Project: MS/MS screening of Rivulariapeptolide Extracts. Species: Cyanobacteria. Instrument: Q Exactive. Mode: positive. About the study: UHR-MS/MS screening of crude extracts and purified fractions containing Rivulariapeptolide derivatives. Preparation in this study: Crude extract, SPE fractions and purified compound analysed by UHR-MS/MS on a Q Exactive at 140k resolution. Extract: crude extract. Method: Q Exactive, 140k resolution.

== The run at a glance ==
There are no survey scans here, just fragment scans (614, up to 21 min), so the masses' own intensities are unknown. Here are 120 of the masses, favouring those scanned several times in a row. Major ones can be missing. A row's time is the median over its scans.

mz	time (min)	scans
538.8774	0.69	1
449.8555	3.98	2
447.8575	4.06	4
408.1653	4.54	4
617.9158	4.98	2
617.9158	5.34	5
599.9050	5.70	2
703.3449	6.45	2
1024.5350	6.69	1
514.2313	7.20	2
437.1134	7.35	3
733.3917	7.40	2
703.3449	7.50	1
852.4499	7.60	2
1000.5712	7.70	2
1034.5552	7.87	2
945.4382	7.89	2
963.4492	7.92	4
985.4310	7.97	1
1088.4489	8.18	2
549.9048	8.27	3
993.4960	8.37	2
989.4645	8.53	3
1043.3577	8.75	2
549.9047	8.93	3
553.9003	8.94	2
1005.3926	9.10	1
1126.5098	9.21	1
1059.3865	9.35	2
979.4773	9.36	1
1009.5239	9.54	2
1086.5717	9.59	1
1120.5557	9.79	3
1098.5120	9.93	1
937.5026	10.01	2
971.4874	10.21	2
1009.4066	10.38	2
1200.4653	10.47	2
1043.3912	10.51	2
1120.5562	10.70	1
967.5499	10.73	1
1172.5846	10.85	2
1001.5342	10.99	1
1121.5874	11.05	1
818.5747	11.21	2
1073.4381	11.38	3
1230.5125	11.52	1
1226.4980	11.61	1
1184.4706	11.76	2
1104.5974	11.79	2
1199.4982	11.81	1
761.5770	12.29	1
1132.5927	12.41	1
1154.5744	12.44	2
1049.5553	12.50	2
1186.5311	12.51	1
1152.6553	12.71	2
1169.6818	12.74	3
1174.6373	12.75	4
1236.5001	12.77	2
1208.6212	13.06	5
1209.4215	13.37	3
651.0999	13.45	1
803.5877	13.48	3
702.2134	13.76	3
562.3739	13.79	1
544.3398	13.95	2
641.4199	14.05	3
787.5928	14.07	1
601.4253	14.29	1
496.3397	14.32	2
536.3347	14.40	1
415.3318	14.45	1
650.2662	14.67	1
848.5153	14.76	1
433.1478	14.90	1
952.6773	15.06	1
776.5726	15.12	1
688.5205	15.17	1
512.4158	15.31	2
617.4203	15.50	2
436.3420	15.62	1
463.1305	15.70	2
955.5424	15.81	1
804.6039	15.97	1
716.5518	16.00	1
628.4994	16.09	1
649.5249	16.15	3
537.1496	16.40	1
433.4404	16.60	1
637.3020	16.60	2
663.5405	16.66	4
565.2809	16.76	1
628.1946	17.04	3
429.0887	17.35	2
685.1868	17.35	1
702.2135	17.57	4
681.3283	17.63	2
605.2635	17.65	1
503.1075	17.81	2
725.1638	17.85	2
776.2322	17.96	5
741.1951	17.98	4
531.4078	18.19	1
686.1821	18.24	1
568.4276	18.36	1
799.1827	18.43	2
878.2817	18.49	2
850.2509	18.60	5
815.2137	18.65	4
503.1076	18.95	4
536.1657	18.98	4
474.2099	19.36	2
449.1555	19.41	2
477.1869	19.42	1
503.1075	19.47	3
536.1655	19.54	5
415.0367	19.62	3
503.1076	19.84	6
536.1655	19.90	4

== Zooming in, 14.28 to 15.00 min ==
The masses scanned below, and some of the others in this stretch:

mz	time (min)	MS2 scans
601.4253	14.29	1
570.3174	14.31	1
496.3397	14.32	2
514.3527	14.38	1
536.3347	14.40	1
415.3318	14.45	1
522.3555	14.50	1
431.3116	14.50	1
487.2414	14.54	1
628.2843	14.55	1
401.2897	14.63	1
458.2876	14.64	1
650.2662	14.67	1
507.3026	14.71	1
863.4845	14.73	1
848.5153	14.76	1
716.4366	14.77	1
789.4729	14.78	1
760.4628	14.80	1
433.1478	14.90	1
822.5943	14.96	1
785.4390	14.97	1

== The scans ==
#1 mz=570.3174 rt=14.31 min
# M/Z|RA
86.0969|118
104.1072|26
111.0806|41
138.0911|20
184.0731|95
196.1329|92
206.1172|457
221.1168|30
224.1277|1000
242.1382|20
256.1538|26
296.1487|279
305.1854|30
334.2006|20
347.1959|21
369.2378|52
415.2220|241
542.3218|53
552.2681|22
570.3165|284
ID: Ranked ion formulas (unconfirmed): C31H44N3O7+, score 0.72. Top candidate: [M+H]+ of C31H43N3O7. Assuming C31H44N3O7+: peaks explained: 542.3218 C30H44N3O6+, 415.2220 C23H31N2O5+, 369.2378 C19H33N2O5+, 296.1487 C15H22NO5+, 224.1277 C12H18NO3+, 206.1172 C12H16NO2+, 196.1329 C11H18NO2+, 111.0806 C7H11O+, 86.0969 C5H12N+. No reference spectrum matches.

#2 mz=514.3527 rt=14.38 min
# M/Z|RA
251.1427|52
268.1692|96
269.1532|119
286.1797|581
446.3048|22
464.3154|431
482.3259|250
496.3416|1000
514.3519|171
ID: The ion is C31H48NO5+.
Fragment ions:
m/z 514.3519 precursor
m/z 496.3416 C31H46NO4+ loss of H2O
m/z 482.3259 C30H44NO4+ loss of CH4O
m/z 464.3154 C30H42NO3+
m/z 286.1797 C18H24NO2+
m/z 269.1532 C18H21O2+
m/z 268.1692 C18H22NO+
m/z 251.1427 C18H19O+

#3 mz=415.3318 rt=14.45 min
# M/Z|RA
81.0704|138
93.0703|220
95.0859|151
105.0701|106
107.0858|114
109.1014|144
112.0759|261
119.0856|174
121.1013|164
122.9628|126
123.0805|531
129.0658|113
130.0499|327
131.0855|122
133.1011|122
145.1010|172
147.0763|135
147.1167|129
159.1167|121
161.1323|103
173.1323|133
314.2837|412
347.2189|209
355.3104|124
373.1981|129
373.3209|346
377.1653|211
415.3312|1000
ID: Losses from the precursor: C2H2O to 373.3209, C2H4O2 to 355.3104. Ranked ion formulas (unconfirmed): C26H43N2O2+, score 0.60. Top candidate: [M+H]+ of C26H42N2O2. Assuming C26H43N2O2+: assigned ions: 373.3209 C24H41N2O+, 355.3104 C24H39N2+, 314.2837 C22H36N+, 173.1323 C13H17+, 161.1323 C12H17+, 159.1167 C12H15+, 147.1167 C11H15+, 145.1010 C11H13+, 133.1011 C10H13+, 131.0855 C10H11+, 129.0658 C5H9N2O2+, 123.0805 C8H11O+, 121.1013 C9H13+, 119.0856 C9H11+, 112.0759 C6H10NO+, 109.1014 C8H13+, 107.0858 C8H11+, 105.0701 C8H9+, 95.0859 C7H11+, 93.0703 C7H9+, 81.0704 C6H9+. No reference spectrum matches.

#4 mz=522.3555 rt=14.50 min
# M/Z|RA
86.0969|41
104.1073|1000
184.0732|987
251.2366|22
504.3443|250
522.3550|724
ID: LPC 18:1, C26H52NO7P, [M+H]+; lysophosphatidylcholine by its class-specific fragments.
Fragment ions:
m/z 522.3550 precursor
m/z 504.3443 C26H51NO6P+ loss of H2O
m/z 184.0732 C5H15NO4P+
m/z 104.1073 C5H14NO+
m/z 86.0969 C5H12N+

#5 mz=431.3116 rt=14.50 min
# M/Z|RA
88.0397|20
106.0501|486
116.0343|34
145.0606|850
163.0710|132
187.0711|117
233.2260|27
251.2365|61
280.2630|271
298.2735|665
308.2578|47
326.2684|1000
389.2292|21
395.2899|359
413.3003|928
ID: Likely formula C22H42N2O6 ([M+H]+, ion C22H43N2O6+). Likely class: Carboxylic acids and derivatives.
Fragment ions:
m/z 413.3003 C22H41N2O5+ loss of H2O
m/z 395.2899 C22H39N2O4+ loss of 2 H2O
m/z 326.2684 C19H36NO3+
m/z 308.2578 C19H34NO2+
m/z 298.2735 C18H36NO2+
m/z 280.2630 C18H34NO+
m/z 251.2365 C17H31O+
m/z 187.0711 C7H11N2O4+
m/z 163.0710 C5H11N2O4+
m/z 145.0606 C5H9N2O3+
m/z 106.0501 C3H8NO3+

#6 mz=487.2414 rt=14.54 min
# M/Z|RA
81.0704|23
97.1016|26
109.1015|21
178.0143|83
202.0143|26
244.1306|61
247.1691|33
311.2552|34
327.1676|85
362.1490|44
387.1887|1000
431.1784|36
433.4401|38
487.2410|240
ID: Ranked ion formulas (unconfirmed): C24H36N2NaO7+, score 0.08. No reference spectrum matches.

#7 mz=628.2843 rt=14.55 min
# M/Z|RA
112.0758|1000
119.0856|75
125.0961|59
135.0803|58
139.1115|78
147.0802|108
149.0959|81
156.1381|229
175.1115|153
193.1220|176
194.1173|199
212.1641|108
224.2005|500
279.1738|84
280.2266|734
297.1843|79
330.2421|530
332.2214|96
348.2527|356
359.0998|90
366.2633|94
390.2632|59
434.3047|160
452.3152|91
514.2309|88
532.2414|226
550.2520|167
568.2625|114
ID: Losses from the precursor: C2H4O2 to 568.2625. By mass alone: 156.1381 C9H18NO+, 149.0959 C10H13O+, 147.0802 C10H11O+, 139.1115 C9H15O+, 135.0803 C9H11O+, 125.0961 C8H13O+, 119.0856 C9H11+, 112.0758 C6H10NO+. No formula scored well. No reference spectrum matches.

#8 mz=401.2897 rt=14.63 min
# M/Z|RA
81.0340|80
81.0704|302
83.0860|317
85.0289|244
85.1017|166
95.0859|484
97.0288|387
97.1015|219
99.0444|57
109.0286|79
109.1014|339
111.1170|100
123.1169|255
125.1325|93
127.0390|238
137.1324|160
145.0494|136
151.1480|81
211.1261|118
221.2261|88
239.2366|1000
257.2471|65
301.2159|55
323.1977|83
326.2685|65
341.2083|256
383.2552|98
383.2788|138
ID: The ion is C22H41O6+.
Fragment ions:
m/z 383.2788 C22H39O5+ loss of H2O
m/z 301.2159 C20H29O2+
m/z 257.2471 C16H33O2+
m/z 239.2366 C16H31O+
m/z 221.2261 C16H29+
m/z 151.1480 C11H19+
m/z 145.0494 C6H9O4+
m/z 137.1324 C10H17+
m/z 127.0390 C6H7O3+
m/z 125.1325 C9H17+
m/z 123.1169 C9H15+
m/z 111.1170 C8H15+
m/z 109.1014 C8H13+
m/z 109.0286 C6H5O2+
m/z 99.0444 C5H7O2+
m/z 97.1015 C7H13+
m/z 97.0288 C5H5O2+
m/z 95.0859 C7H11+
m/z 85.1017 C6H13+
m/z 85.0289 C4H5O2+
m/z 83.0860 C6H11+
m/z 81.0704 C6H9+
m/z 81.0340 C5H5O+

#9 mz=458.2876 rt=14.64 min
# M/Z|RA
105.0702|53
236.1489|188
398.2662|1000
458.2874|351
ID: Ion formula probably C25H41NNaO5+.
Fragment ions:
m/z 458.2874 precursor
m/z 398.2662 C23H37NNaO3+ loss of C2H4O2
m/z 236.1489 C10H22NO5+
m/z 105.0702 C8H9+

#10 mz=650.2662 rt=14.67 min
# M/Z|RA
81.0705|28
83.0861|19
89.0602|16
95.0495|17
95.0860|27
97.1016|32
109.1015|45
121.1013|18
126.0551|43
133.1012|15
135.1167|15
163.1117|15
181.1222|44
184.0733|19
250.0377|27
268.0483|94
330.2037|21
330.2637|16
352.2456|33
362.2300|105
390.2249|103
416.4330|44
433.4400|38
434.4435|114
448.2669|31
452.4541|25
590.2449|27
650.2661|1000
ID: Losses from the precursor: C2H4O2 to 590.2449. By mass alone: 163.1117 C11H15O+, 135.1167 C10H15+, 133.1012 C10H13+, 126.0551 C6H8NO2+, 121.1013 C9H13+, 109.1015 C8H13+, 97.1016 C7H13+, 95.0860 C7H11+, 95.0495 C6H7O+, 89.0602 C4H9O2+. No formula scored well. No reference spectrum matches.

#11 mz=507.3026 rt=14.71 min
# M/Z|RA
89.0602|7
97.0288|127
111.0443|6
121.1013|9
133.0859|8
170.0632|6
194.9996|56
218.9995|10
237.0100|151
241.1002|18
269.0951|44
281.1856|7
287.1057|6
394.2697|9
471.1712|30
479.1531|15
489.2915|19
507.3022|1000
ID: Losses from the precursor: H2O to 489.2915. By mass alone: 133.0859 C6H13O3+, 121.1013 C9H13+, 97.0288 C5H5O2+. No formula scored well. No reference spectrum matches.

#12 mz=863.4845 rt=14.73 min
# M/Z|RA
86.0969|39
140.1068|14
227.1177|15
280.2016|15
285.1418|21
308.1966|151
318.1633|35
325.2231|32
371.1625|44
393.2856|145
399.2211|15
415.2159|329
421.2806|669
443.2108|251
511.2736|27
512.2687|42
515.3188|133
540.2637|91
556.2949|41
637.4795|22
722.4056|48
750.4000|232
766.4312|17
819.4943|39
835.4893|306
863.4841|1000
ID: Losses from the precursor: CO to 835.4893. By mass alone: 86.0969 C5H12N+. No formula scored well. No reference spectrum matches.

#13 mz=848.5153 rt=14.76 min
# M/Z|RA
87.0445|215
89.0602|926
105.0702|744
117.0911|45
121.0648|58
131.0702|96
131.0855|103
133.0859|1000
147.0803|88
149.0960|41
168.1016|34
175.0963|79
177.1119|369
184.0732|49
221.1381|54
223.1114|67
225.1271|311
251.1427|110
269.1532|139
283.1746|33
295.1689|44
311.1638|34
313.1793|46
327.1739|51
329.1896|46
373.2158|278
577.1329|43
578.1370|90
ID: Ion formula probably C46H74NO13+.
Fragment ions:
m/z 373.2158 C26H29O2+
m/z 329.1896 C24H25O+
m/z 327.1739 C24H23O+
m/z 313.1793 C20H25O3+
m/z 295.1689 C20H23O2+
m/z 269.1532 C18H21O2+
m/z 251.1427 C18H19O+
m/z 225.1271 C16H17O+
m/z 223.1114 C16H15O+
m/z 175.0963 C8H15O4+
m/z 149.0960 C10H13O+
m/z 147.0803 C10H11O+
m/z 131.0855 C10H11+
m/z 131.0702 C6H11O3+
m/z 121.0648 C8H9O+
m/z 117.0911 C6H13O2+
m/z 105.0702 C8H9+
m/z 87.0445 C4H7O2+

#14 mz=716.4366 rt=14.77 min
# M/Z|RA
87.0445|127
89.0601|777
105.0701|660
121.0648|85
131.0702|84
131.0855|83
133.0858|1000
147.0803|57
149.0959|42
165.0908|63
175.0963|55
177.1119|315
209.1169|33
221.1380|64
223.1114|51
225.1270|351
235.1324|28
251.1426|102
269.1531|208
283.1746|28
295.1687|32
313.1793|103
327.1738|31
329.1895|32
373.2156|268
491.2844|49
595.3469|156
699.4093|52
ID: Ion formula probably C40H62NO10+.
Fragment ions:
m/z 699.4093 C40H59O10+ loss of NH3
m/z 595.3469 C32H51O10+
m/z 491.2844 C24H43O10+
m/z 373.2156 C26H29O2+
m/z 313.1793 C20H25O3+
m/z 269.1531 C18H21O2+
m/z 251.1426 C18H19O+
m/z 225.1270 C16H17O+
m/z 223.1114 C16H15O+
m/z 175.0963 C8H15O4+
m/z 165.0908 C10H13O2+
m/z 149.0959 C10H13O+
m/z 147.0803 C10H11O+
m/z 131.0855 C10H11+
m/z 131.0702 C6H11O3+
m/z 121.0648 C8H9O+
m/z 105.0701 C8H9+
m/z 87.0445 C4H7O2+

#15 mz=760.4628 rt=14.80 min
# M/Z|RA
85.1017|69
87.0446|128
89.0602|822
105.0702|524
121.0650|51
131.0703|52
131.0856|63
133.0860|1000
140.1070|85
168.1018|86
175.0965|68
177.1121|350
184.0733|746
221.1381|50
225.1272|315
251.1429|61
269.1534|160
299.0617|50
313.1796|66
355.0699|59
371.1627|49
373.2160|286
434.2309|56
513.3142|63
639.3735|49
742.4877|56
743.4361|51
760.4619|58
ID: By mass alone: 140.1070 C8H14NO+, 133.0860 C6H13O3+, 131.0856 C10H11+, 131.0703 C6H11O3+, 121.0650 C8H9O+, 105.0702 C8H9+, 89.0602 C4H9O2+, 87.0446 C4H7O2+, 85.1017 C6H13+. No formula scored well. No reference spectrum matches.

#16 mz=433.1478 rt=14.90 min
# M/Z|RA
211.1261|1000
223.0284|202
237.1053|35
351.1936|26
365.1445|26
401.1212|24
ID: No formula scored well. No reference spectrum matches.

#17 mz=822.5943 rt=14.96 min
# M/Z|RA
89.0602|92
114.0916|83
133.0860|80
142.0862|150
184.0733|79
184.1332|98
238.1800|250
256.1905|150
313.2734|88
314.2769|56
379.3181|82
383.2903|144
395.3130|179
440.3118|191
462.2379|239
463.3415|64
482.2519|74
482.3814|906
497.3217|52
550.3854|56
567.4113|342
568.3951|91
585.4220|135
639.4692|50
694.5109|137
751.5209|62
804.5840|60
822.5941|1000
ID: By mass alone: 142.0862 C7H12NO2+, 133.0860 C6H13O3+, 114.0916 C6H12NO+, 89.0602 C4H9O2+. No formula scored well. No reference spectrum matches.

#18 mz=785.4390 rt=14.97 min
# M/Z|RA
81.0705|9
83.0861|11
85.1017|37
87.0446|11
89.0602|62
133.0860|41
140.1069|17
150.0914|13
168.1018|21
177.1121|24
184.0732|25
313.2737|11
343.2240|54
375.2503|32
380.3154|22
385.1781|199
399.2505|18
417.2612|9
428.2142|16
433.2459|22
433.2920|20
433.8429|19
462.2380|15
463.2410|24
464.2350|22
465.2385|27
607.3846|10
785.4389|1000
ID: By mass alone: 150.0914 C9H12NO+, 140.1069 C8H14NO+, 133.0860 C6H13O3+, 89.0602 C4H9O2+, 87.0446 C4H7O2+. No formula scored well. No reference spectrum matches.

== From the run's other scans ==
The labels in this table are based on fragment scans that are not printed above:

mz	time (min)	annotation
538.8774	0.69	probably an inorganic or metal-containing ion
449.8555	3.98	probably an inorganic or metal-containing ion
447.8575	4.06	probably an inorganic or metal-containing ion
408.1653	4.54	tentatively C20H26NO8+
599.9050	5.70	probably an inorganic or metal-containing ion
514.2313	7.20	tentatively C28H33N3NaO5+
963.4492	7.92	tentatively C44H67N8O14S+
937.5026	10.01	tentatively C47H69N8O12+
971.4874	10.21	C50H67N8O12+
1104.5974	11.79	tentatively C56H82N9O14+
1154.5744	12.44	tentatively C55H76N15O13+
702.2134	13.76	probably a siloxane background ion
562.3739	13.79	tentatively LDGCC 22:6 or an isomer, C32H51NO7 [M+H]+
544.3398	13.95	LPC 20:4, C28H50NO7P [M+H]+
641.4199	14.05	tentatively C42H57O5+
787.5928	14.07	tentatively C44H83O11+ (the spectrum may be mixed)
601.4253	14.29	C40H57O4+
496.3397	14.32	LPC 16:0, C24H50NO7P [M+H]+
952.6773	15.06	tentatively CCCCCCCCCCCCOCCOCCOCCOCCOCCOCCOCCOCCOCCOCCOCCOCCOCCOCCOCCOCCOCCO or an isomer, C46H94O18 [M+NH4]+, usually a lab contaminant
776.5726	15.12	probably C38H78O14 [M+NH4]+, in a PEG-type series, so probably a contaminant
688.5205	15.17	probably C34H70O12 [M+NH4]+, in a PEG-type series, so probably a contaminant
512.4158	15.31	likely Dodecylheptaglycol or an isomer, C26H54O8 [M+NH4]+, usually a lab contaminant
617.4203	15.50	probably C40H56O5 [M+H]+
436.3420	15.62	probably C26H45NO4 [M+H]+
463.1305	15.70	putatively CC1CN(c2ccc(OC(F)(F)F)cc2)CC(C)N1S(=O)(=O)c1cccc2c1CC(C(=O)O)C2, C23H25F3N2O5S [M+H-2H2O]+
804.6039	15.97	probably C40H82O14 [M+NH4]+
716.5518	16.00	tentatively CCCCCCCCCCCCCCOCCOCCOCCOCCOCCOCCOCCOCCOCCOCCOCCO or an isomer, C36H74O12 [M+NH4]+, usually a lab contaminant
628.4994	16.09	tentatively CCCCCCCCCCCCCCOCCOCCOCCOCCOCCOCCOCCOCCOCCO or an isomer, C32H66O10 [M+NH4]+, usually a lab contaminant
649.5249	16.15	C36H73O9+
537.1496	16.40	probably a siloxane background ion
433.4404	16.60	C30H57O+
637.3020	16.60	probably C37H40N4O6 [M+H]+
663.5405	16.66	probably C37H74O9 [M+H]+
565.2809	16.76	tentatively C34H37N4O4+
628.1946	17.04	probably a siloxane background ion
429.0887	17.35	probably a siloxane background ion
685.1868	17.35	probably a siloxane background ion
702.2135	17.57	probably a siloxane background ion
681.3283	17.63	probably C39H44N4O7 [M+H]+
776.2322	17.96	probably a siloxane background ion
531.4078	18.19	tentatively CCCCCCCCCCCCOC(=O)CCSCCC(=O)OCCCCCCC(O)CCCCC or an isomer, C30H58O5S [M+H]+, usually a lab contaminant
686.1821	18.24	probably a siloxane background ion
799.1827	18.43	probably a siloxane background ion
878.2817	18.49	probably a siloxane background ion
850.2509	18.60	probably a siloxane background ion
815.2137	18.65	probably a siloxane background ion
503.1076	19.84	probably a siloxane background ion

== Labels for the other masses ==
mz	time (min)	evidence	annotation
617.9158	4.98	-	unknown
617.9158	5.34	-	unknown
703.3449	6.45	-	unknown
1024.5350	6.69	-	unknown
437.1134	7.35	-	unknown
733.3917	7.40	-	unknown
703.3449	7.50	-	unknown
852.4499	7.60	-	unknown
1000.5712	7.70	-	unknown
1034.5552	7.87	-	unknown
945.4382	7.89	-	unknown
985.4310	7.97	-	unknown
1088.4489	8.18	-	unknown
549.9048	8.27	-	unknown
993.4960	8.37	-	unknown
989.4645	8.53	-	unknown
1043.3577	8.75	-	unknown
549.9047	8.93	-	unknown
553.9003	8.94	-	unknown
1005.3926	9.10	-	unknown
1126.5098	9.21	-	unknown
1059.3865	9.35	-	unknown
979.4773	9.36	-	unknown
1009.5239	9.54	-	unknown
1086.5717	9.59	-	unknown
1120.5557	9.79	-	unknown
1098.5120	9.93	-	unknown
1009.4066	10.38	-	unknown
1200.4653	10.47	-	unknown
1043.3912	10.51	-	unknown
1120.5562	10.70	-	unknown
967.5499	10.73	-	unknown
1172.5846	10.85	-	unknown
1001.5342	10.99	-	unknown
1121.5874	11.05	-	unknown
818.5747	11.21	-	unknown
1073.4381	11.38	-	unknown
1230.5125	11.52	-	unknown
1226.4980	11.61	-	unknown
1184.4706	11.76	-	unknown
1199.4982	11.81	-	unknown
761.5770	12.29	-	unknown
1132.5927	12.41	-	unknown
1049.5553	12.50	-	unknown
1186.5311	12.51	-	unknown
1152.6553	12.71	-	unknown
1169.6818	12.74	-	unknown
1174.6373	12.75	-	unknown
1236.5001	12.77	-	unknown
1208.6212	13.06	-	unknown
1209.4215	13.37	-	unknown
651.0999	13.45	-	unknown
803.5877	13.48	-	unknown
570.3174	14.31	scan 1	unknown
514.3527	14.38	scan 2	C31H48NO5+
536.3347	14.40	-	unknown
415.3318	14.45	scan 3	unknown
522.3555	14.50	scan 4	LPC 18:1, C26H52NO7P [M+H]+
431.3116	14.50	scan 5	probably C22H42N2O6 [M+H]+
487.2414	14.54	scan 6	unknown
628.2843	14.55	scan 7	unknown
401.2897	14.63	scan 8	C22H41O6+
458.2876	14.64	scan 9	tentatively C25H41NNaO5+
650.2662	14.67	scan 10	unknown
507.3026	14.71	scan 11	unknown
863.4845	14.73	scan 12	unknown
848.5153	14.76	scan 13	tentatively C46H74NO13+
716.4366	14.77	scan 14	tentatively C40H62NO10+
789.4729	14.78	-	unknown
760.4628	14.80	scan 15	unknown
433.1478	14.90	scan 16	unknown
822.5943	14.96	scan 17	unknown
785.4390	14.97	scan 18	unknown
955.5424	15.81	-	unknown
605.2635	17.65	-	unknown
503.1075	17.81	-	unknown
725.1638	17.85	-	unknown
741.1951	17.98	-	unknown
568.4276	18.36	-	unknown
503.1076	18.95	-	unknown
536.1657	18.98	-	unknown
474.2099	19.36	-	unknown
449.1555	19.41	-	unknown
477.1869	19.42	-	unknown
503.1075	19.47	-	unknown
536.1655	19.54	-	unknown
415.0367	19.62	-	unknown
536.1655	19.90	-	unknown